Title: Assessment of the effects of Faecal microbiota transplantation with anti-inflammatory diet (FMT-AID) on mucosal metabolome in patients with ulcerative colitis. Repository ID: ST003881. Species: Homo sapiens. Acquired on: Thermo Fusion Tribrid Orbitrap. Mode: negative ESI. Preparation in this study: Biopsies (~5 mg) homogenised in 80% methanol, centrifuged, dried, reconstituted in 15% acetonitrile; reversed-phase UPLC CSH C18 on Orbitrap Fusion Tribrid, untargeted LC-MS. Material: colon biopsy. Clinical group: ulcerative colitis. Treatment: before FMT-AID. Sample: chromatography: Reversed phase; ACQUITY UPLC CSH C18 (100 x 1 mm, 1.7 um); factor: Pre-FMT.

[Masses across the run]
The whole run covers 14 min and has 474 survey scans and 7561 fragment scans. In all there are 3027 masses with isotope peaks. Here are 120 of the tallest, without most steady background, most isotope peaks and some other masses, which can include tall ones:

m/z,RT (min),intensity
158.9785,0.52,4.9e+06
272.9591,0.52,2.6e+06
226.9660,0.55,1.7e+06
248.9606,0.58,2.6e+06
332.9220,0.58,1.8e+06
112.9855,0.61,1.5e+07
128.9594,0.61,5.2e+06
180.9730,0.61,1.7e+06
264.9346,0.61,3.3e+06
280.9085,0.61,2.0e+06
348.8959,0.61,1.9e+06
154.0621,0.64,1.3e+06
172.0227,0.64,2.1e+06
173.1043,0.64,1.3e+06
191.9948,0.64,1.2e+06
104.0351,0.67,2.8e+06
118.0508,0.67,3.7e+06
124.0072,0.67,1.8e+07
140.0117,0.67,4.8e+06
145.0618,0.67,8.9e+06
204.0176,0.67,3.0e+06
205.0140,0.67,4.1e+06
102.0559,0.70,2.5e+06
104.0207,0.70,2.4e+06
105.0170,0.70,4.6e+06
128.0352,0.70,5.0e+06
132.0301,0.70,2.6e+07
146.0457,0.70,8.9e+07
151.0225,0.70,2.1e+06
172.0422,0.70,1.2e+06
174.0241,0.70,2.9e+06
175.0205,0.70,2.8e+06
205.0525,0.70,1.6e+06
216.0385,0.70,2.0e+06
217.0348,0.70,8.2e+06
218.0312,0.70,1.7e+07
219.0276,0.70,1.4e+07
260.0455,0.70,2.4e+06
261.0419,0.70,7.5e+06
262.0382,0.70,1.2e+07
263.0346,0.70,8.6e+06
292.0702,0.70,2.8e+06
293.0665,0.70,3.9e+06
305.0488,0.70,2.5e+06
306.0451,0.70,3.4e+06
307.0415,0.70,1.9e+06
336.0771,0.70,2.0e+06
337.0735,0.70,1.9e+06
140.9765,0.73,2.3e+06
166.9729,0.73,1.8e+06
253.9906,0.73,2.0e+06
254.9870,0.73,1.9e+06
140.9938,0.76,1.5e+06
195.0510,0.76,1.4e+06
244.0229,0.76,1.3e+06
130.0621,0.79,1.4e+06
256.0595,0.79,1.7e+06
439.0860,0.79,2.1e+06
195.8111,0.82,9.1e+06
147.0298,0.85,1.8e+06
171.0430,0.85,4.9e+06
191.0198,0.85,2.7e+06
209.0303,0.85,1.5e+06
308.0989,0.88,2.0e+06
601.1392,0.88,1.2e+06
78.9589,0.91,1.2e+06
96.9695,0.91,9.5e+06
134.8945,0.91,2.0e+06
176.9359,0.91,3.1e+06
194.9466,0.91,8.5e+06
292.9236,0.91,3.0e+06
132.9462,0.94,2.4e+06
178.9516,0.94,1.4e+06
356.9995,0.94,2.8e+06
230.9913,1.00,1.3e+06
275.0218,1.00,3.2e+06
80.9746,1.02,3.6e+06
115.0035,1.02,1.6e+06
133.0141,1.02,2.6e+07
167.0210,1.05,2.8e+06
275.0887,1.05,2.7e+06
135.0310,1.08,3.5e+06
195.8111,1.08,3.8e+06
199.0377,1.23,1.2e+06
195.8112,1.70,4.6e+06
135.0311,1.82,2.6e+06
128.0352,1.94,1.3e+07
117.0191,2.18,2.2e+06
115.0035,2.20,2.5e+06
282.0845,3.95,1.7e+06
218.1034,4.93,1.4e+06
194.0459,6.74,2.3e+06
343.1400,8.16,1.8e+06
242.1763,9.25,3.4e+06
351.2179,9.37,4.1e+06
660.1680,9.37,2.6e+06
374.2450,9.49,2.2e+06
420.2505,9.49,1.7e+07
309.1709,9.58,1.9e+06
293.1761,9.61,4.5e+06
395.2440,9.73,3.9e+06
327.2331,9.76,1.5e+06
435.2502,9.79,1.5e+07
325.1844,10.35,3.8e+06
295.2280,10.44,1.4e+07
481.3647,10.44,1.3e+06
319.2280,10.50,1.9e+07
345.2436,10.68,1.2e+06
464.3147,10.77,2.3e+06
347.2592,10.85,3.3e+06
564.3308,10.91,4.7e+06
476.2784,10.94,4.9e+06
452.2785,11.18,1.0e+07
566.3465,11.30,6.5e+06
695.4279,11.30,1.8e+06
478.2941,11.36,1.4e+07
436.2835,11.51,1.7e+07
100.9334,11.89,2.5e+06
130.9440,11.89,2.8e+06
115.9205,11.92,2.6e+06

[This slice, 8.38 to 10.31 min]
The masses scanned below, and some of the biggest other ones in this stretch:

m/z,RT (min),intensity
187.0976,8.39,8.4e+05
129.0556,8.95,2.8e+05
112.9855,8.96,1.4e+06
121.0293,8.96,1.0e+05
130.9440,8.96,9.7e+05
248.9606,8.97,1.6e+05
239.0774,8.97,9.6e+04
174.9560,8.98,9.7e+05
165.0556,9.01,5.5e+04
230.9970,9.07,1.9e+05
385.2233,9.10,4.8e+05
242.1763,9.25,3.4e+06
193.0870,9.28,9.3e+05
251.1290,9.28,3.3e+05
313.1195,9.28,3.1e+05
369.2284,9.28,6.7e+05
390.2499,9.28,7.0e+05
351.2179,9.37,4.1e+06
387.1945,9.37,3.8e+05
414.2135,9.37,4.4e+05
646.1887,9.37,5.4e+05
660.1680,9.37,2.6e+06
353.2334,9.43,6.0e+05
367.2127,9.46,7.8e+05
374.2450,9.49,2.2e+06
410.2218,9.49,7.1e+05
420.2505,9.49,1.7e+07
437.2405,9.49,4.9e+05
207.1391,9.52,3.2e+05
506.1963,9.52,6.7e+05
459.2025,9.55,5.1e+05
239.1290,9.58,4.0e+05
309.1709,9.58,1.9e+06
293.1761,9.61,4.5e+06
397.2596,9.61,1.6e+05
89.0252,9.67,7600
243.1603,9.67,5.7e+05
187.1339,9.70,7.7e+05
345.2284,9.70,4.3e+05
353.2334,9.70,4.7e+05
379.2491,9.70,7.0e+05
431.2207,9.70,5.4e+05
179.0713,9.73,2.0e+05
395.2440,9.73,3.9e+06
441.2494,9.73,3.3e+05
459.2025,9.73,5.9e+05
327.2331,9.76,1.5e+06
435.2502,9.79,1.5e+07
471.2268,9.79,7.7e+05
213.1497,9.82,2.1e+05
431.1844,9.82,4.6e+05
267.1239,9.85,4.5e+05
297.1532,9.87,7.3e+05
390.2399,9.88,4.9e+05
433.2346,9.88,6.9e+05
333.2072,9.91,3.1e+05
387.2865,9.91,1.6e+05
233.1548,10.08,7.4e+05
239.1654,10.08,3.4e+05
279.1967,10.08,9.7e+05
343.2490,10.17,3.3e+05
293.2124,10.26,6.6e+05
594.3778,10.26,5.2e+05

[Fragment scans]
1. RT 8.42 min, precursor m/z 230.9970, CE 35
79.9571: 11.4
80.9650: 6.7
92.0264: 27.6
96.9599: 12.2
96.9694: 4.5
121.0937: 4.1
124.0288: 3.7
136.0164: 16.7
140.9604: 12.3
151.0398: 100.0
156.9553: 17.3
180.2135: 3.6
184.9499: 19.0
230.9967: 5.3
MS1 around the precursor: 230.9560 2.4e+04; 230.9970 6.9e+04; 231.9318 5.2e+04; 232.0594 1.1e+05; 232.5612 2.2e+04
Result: Likely formula C8H8O6S ([M-H]-, ion C8H7O6S-).
Peak assignments:
80.9650: HO3S- loss of C8H6O3
92.0264: C6H4O-•
96.9599: HO4S- loss of C8H6O2
136.0164: C7H4O3-•
151.0398: C8H7O3- loss of SO3
230.9967: precursor
Possible structures for C8H8O6S [M-H]- (probability):
methyl-4-hydroxybenzoate O-sulfate, COC(=O)c1ccc(OS(=O)(=O)O)cc1: 0.27
Vanillin-4-sulfate, COc1cc(C=O)ccc1OS(=O)(=O)O: 0.04
COC(=O)c1cccc(OS(=O)(=O)O)c1 (in silico): 0.04
not listed: 0.65

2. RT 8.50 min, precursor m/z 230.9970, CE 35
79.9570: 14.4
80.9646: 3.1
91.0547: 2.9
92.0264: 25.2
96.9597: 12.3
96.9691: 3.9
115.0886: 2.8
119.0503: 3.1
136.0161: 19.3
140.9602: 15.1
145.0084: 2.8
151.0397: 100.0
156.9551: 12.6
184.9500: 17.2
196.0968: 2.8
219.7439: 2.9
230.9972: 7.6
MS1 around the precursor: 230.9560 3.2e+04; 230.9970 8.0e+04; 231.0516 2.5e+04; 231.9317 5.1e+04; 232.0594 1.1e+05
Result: Likely formula C8H8O6S ([M-H]-, ion C8H7O6S-).
Peak assignments:
92.0264: C6H4O-•
96.9597: HO4S- loss of C8H6O2
136.0161: C7H4O3-•
151.0397: C8H7O3- loss of SO3
230.9972: precursor
Possible structures for C8H8O6S [M-H]- (probability):
methyl-4-hydroxybenzoate O-sulfate, COC(=O)c1ccc(OS(=O)(=O)O)cc1: 0.27
Vanillin-4-sulfate, COc1cc(C=O)ccc1OS(=O)(=O)O: 0.04
COC(=O)c1cccc(OS(=O)(=O)O)c1 (in silico): 0.04
not listed: 0.65

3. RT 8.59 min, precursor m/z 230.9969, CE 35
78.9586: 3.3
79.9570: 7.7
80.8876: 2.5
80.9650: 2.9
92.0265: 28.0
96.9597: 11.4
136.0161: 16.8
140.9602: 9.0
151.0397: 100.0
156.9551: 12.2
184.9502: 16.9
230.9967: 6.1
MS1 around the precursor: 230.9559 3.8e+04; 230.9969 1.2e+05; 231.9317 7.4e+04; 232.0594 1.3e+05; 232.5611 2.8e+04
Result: Likely formula C8H8O6S ([M-H]-, ion C8H7O6S-).
Peak assignments:
92.0265: C6H4O-•
96.9597: HO4S- loss of C8H6O2
136.0161: C7H4O3-•
151.0397: C8H7O3- loss of SO3
230.9967: precursor
Possible structures for C8H8O6S [M-H]- (probability):
methyl-4-hydroxybenzoate O-sulfate, COC(=O)c1ccc(OS(=O)(=O)O)cc1: 0.27
Vanillin-4-sulfate, COc1cc(C=O)ccc1OS(=O)(=O)O: 0.04
COC(=O)c1cccc(OS(=O)(=O)O)c1 (in silico): 0.04
not listed: 0.65

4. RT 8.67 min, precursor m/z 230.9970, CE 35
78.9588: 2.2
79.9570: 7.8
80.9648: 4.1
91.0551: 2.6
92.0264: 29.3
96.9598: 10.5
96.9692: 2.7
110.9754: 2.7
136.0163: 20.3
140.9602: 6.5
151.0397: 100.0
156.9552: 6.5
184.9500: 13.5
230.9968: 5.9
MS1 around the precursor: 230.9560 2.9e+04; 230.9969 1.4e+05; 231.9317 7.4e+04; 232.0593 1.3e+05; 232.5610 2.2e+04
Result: Likely formula C8H8O6S ([M-H]-, ion C8H7O6S-).
Peak assignments:
80.9648: HO3S- loss of C8H6O3
92.0264: C6H4O-•
96.9598: HO4S- loss of C8H6O2
136.0163: C7H4O3-•
151.0397: C8H7O3- loss of SO3
230.9968: precursor
Possible structures for C8H8O6S [M-H]- (probability):
methyl-4-hydroxybenzoate O-sulfate, COC(=O)c1ccc(OS(=O)(=O)O)cc1: 0.27
Vanillin-4-sulfate, COc1cc(C=O)ccc1OS(=O)(=O)O: 0.04
COC(=O)c1cccc(OS(=O)(=O)O)c1 (in silico): 0.04
not listed: 0.65

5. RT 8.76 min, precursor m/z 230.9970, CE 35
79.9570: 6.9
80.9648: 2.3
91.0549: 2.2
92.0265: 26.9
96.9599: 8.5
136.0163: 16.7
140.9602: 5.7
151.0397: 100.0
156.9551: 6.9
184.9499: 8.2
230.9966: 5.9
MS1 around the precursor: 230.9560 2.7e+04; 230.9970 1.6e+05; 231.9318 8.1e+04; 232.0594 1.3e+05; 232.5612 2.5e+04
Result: Likely formula C8H8O6S ([M-H]-, ion C8H7O6S-).
Peak assignments:
92.0265: C6H4O-•
96.9599: HO4S- loss of C8H6O2
136.0163: C7H4O3-•
151.0397: C8H7O3- loss of SO3
230.9966: precursor
Possible structures for C8H8O6S [M-H]- (probability):
methyl-4-hydroxybenzoate O-sulfate, COC(=O)c1ccc(OS(=O)(=O)O)cc1: 0.27
Vanillin-4-sulfate, COc1cc(C=O)ccc1OS(=O)(=O)O: 0.04
COC(=O)c1cccc(OS(=O)(=O)O)c1 (in silico): 0.04
not listed: 0.65

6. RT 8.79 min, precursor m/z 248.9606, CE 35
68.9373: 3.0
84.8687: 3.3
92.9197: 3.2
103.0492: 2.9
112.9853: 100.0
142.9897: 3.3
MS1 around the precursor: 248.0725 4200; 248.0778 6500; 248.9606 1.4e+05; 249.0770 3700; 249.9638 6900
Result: Reads as inorganic or metal-containing ion.

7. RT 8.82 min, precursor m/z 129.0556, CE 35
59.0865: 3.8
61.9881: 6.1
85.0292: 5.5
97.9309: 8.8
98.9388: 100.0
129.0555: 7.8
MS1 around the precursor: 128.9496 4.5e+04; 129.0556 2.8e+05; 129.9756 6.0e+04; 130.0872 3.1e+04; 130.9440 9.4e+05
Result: Best ion formula, uncertain: C6H9O3-. This scan alone may not settle the call. Much of the strong signal is not assigned to this ion.

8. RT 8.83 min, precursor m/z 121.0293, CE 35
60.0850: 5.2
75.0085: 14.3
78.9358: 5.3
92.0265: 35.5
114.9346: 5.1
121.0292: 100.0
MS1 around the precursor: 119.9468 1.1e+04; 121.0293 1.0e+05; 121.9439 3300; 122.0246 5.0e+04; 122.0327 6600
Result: Best ion formula, uncertain: C7H5O2-.
Peak assignments:
92.0265: C6H4O-•
121.0292: precursor

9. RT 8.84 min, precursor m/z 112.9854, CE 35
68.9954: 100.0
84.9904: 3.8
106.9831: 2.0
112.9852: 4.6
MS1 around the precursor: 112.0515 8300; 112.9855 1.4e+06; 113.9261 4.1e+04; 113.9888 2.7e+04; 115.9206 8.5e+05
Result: Likely Trifluoroacetic acid, O=C(O)C(F)(F)F (C2HF3O2, [M-H]-).
Peak assignments:
68.9954: CF3- loss of CO2
112.9852: precursor
Possible structures for C2HF3O2 [M-H]- (probability):
Trifluoroacetic acid, O=C(O)C(F)(F)F: 0.81
not listed: 0.19

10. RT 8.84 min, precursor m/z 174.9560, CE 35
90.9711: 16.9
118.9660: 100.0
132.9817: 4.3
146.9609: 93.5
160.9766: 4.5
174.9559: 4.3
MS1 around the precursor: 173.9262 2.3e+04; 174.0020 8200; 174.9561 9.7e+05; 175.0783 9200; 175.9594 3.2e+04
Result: Reads as calcium adduct ion (CaC3H3O6-).

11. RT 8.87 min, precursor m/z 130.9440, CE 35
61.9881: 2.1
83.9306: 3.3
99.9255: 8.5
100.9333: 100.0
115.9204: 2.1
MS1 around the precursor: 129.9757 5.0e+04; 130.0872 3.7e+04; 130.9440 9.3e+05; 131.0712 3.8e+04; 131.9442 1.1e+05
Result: Reads as inorganic or metal-containing ion.

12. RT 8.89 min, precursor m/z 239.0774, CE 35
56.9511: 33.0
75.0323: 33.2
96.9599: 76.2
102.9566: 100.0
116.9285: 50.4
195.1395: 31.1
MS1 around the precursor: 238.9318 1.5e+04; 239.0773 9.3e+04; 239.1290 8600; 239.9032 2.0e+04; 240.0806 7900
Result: Best ion formula, uncertain: C8H15O8-. This scan alone may not settle the call. Much of the strong signal is not assigned to this ion.

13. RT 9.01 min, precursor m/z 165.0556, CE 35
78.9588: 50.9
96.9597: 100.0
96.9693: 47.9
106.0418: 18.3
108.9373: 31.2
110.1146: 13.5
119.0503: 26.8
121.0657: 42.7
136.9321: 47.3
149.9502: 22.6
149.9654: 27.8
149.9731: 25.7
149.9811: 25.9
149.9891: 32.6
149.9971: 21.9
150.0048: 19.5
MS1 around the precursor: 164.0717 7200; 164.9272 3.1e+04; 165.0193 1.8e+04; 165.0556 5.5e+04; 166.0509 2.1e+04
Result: Composition C9H9O3-; not identified further. Much of the strong signal is not assigned to this ion. The spectrum may be mixed.

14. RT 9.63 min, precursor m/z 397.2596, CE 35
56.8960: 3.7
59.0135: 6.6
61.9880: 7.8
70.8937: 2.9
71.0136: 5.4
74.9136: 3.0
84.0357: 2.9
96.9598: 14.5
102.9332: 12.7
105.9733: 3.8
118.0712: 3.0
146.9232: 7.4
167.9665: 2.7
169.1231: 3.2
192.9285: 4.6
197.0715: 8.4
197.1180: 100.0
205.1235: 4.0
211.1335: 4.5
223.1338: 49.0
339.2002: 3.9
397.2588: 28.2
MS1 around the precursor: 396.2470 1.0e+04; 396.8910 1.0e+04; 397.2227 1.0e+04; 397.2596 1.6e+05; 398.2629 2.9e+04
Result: [M-H]- of C22H38O6; a weak lead is CCCCCC(O)C=CC1OC(O)CC(O)C1CC=CCCCCCC(=O)O or something close to it.
Peak assignments:
59.0135: C2H3O2-
71.0136: C3H3O2-
197.1180: C11H17O3-
211.1335: C12H19O3- loss of C10H18O3
223.1338: C13H19O3- loss of C9H18O3
397.2588: precursor
Possible structures for C22H38O6 [M-H]- (probability):
CCCCCC(O)C=CC1OC(O)CC(O)C1CC=CCCCCCC(=O)O: 0.18
CCCCCC(O)C=CC1OC(C(O)CC=CCCCCCC(=O)O)CC1O: 0.10
CCCCCC1OC(C(O)C=CC(O)CC=CCCCCCC(=O)O)CC1O (in silico): 0.03
not listed: 0.69

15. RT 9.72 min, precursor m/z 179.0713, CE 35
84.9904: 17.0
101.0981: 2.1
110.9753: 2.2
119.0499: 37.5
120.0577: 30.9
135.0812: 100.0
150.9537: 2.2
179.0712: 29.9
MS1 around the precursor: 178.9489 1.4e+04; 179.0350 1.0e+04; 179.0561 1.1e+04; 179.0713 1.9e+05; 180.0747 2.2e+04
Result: Composition C10H11O3-; not identified further.
Peak assignments:
119.0499: C8H7O- loss of C2H4O2
120.0577: C8H8O-•
135.0812: C9H11O- loss of CO2
179.0712: precursor

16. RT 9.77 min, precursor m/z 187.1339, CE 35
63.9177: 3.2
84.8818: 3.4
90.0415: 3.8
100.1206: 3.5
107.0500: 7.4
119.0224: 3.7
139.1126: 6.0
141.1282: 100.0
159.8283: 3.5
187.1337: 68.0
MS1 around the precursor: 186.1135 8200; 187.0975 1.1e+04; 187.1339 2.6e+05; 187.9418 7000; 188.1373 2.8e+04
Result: Composition C10H19O3-; not identified further. Class: Fatty Acyls.
Peak assignments:
107.0500: C7H7O-
139.1126: C9H15O- loss of CH4O2
141.1282: C9H17O- loss of CH2O2
187.1337: precursor

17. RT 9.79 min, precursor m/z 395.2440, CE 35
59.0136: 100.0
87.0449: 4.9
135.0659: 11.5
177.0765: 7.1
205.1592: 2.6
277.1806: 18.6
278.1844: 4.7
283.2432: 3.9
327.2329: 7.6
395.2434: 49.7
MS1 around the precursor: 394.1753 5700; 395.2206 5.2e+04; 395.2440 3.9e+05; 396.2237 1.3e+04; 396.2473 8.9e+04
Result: Composition C22H35O6-; not identified further.
Peak assignments:
59.0136: C2H3O2-
87.0449: C4H7O2-
135.0659: C5H11O4-
177.0765: C7H13O5-
277.1806: C17H25O3- loss of C5H10O3
395.2434: precursor

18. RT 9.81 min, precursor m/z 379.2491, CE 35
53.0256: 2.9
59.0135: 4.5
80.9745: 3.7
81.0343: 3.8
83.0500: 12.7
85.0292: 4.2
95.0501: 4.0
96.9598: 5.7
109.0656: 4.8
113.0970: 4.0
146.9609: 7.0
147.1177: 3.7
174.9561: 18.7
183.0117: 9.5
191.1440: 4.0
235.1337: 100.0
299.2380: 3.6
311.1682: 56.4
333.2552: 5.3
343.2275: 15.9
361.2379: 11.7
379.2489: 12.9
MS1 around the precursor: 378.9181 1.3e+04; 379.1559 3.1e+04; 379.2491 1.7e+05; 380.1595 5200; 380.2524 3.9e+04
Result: Likely formula C22H36O5 ([M-H]-, ion C22H35O5-). Class: Fatty Acyls.
Peak assignments:
59.0135: C2H3O2-
83.0500: C5H7O-
85.0292: C4H5O2-
95.0501: C6H7O-
109.0656: C7H9O-
113.0970: C7H13O-
235.1337: C14H19O3- loss of C8H16O2
343.2275: C22H31O3- loss of 2 H2O
361.2379: C22H33O4- loss of H2O
379.2489: precursor
Possible structures for C22H36O5 [M-H]- (probability):
1a,1b-dihomo-PGE2 (LMFA03010155), CCCCCC(O)C=CC1C(O)CC(=O)C1CC=CCCCCCC(=O)O: 0.08
Dihomo-PGI2, CCCCCC(O)C=CC1C(O)CC2OC(=CCCCCCC(=O)O)CC21: 0.05
not listed: 0.87

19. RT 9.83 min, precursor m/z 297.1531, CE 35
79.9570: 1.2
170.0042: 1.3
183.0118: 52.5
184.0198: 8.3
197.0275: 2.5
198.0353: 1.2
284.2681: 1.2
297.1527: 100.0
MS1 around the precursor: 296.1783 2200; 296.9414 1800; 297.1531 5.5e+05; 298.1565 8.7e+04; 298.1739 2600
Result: Likely formula C16H26O3S ([M-H]-, ion C16H25O3S-).
Peak assignments:
183.0118: C8H7O3S- loss of C8H18
184.0198: C8H8O3S-•
197.0275: C9H9O3S- loss of C7H16
297.1527: precursor
Possible structures for C16H26O3S [M-H]- (probability):
4-decan-3-ylbenzenesulfonic acid, CCCCCCCC(CC)c1ccc(S(=O)(=O)O)cc1: 0.19
4-decan-2-ylbenzenesulfonic acid, CCCCCCCCC(C)c1ccc(S(=O)(=O)O)cc1: 0.07
4-decylbenzenesulfonic acid, CCCCCCCCCCc1ccc(S(=O)(=O)O)cc1: 0.05
4-decan-5-ylbenzenesulfonic acid, CCCCCC(CCCC)c1ccc(S(=O)(=O)O)cc1: 0.04
C10-LAS, CCCCCCC(CCC)c1ccc(S(=O)(=O)O)cc1: 0.04
not listed: 0.61

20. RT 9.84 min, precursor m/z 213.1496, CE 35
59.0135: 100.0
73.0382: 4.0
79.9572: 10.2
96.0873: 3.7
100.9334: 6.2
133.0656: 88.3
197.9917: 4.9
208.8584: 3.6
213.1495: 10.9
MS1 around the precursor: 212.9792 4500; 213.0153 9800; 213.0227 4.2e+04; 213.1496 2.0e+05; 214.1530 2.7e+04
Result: Likely formula C12H22O3 ([M-H]-, ion C12H21O3-).
Peak assignments:
59.0135: C2H3O2- loss of C10H18O
133.0656: C9H9O-
213.1495: precursor

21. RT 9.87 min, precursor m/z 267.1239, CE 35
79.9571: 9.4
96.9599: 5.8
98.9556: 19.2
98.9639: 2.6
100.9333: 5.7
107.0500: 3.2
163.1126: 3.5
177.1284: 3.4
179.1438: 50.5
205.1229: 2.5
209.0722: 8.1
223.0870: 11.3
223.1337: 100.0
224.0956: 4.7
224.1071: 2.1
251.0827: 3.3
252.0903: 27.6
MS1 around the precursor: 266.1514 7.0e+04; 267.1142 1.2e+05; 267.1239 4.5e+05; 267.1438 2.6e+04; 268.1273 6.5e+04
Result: Likely formula C14H20O5 ([M-H]-, ion C14H19O5-).
Peak assignments:
179.1438: C12H19O- loss of C2O4
223.1337: C13H19O3- loss of CO2
Possible structures for C14H20O5 [M-H]- (probability):
CCCCCc1oc(CCC(=O)O)c(C(=O)O)c1C: 0.24
2-(2-carboxyethyl)-4,5-dipropylfuran-3-carboxylic acid, CCCc1oc(CCC(=O)O)c(C(=O)O)c1CCC: 0.06
not listed: 0.70

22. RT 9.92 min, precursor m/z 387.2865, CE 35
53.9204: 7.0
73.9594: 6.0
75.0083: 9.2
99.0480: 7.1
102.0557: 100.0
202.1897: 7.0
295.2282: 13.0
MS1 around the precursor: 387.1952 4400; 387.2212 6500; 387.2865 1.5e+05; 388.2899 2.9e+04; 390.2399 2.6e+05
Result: Composition C20H39N2O5-; not identified further.
Peak assignments:
75.0083: C2H3O3-
102.0557: C4H8NO2-
295.2282: C18H31O3- loss of C2H8N2O2
Possible structures for C19H38N2O3 [M+HCOO]- (probability):
Lauramidopropyl betaine, CCCCCCCCCCCC(=O)NCCC[N+](C)(C)CC(=O)[O-]: 0.18
not listed: 0.82

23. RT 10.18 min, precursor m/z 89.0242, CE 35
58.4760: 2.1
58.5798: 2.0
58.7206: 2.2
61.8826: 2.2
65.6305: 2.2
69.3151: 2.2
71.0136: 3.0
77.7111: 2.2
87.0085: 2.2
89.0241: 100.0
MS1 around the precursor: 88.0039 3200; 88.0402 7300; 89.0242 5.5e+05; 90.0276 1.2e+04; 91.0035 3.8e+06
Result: Likely formula C3H6O3 ([M-H]-, ion C3H5O3-).

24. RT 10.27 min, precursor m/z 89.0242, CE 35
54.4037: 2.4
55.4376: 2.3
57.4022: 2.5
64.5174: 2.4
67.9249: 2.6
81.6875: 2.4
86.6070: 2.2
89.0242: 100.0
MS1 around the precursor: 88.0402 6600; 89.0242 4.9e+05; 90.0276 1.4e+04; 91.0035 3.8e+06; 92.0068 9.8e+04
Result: Composition C3H5O3-; not identified further. This scan alone may not settle the call.

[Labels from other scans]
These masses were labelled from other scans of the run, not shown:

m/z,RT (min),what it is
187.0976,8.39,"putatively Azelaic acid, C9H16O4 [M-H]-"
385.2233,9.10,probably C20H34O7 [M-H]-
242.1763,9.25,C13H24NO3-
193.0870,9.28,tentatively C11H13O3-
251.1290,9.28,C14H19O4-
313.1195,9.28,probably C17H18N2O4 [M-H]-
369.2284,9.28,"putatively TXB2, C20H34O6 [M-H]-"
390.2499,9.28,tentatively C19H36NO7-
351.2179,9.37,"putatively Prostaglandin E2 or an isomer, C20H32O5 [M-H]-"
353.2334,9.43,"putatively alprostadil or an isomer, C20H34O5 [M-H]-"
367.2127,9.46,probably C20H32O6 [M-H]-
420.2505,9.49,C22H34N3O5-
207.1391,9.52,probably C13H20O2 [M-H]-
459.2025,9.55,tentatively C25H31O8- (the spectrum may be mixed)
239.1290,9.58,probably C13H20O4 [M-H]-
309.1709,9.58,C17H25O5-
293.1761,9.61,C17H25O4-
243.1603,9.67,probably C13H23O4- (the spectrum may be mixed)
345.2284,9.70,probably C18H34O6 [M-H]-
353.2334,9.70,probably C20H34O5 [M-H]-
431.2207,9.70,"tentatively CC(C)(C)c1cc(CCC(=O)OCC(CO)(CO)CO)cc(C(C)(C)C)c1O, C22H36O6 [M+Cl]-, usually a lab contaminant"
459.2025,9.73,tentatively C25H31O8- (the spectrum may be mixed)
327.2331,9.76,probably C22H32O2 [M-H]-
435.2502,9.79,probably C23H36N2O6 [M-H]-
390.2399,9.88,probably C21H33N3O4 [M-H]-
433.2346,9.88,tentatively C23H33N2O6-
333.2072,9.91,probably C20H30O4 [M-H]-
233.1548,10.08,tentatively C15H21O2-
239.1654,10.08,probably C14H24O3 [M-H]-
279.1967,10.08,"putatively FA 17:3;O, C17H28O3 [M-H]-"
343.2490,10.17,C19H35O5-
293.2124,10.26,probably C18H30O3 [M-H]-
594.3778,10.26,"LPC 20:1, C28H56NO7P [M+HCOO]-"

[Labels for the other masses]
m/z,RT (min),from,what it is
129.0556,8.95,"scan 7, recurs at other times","tentatively C6H9O3- (the spectrum may be mixed) (perhaps background, or a peak's tail)"
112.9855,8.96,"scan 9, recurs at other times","likely Trifluoroacetic acid, C2HF3O2 [M-H]-, usually a lab contaminant (perhaps background, or a peak's tail)"
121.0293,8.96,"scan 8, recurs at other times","tentatively C7H5O2- (perhaps background, or a peak's tail)"
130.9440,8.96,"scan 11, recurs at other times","probably an inorganic or metal-containing ion (perhaps background, or a peak's tail)"
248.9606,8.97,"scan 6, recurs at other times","probably an inorganic or metal-containing ion (perhaps background, or a peak's tail)"
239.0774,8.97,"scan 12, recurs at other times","tentatively C8H15O8- (the spectrum may be mixed) (perhaps background, or a peak's tail)"
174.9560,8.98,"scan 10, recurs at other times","probably a calcium adduct ion (perhaps background, or a peak's tail)"
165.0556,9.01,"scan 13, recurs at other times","probably C9H9O3- (the spectrum may be mixed) (perhaps background, or a peak's tail)"
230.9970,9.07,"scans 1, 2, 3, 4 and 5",probably C8H8O6S [M-H]-
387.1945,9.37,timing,probably [M+Cl]- of the molecule that gives 351.2179 (putatively Prostaglandin E2 or an isomer)
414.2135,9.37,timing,probably [M+NO3]- of the molecule that gives 351.2179 (putatively Prostaglandin E2 or an isomer)
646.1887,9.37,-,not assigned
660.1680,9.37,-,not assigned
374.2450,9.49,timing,probably [M-H]- of the molecule that gives 420.2505 (C21H33N3O3)
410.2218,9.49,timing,probably [M+Cl]- of the molecule that gives 420.2505 (C21H33N3O3)
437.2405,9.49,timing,probably [M+NO3]- of the molecule that gives 420.2505 (C21H33N3O3)
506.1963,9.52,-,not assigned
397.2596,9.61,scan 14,"tentatively CCCCCC(O)C=CC1OC(O)CC(O)C1CC=CCCCCCC(=O)O or an isomer, C22H38O6 [M-H]-"
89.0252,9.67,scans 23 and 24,probably C3H6O3 [M-H]-
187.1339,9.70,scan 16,C10H19O3-
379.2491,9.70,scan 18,probably C22H36O5 [M-H]-
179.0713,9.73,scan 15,C10H11O3-
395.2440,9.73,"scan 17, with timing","probably [M-H]- of the molecule that gives 431.2207 (C22H36O6), usually a lab contaminant"
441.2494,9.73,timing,"probably [M+HCOO]- of the molecule that gives 431.2207 (C22H36O6), usually a lab contaminant"
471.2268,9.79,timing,probably [M+Cl]- of the molecule that gives 435.2502 (C23H36N2O6)
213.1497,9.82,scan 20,probably C12H22O3 [M-H]-
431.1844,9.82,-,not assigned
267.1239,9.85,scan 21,probably C14H20O5 [M-H]-
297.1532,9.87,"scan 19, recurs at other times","probably C16H26O3S [M-H]- (perhaps background, or a peak's tail)"
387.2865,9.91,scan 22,C20H39N2O5-

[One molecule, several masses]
- At 9.37 min, 3 masses probably come from one molecule, putatively Prostaglandin E2 or an isomer (C20H32O5): 351.2179 [M-H]-, 387.1945 [M+Cl]- and 414.2135 [M+NO3]-.
- At 9.49 min, 4 masses probably come from one molecule, C21H33N3O3: 420.2505 [M+HCOO]-, 374.2450 [M-H]-, 410.2218 [M+Cl]- and 437.2405 [M+NO3]-.
- At 9.70 min, 3 masses probably come from one molecule, tentatively CC(C)(C)c1cc(CCC(=O)OCC(CO)(CO)CO)cc(C(C)(C)C)c1O (C22H36O6), usually a lab contaminant: 431.2207 [M+Cl]-, 395.2440 [M-H]- and 441.2494 [M+HCOO]-.
- At 9.79 min, 2 masses probably come from one molecule, C23H36N2O6: 435.2502 [M-H]- and 471.2268 [M+Cl]-.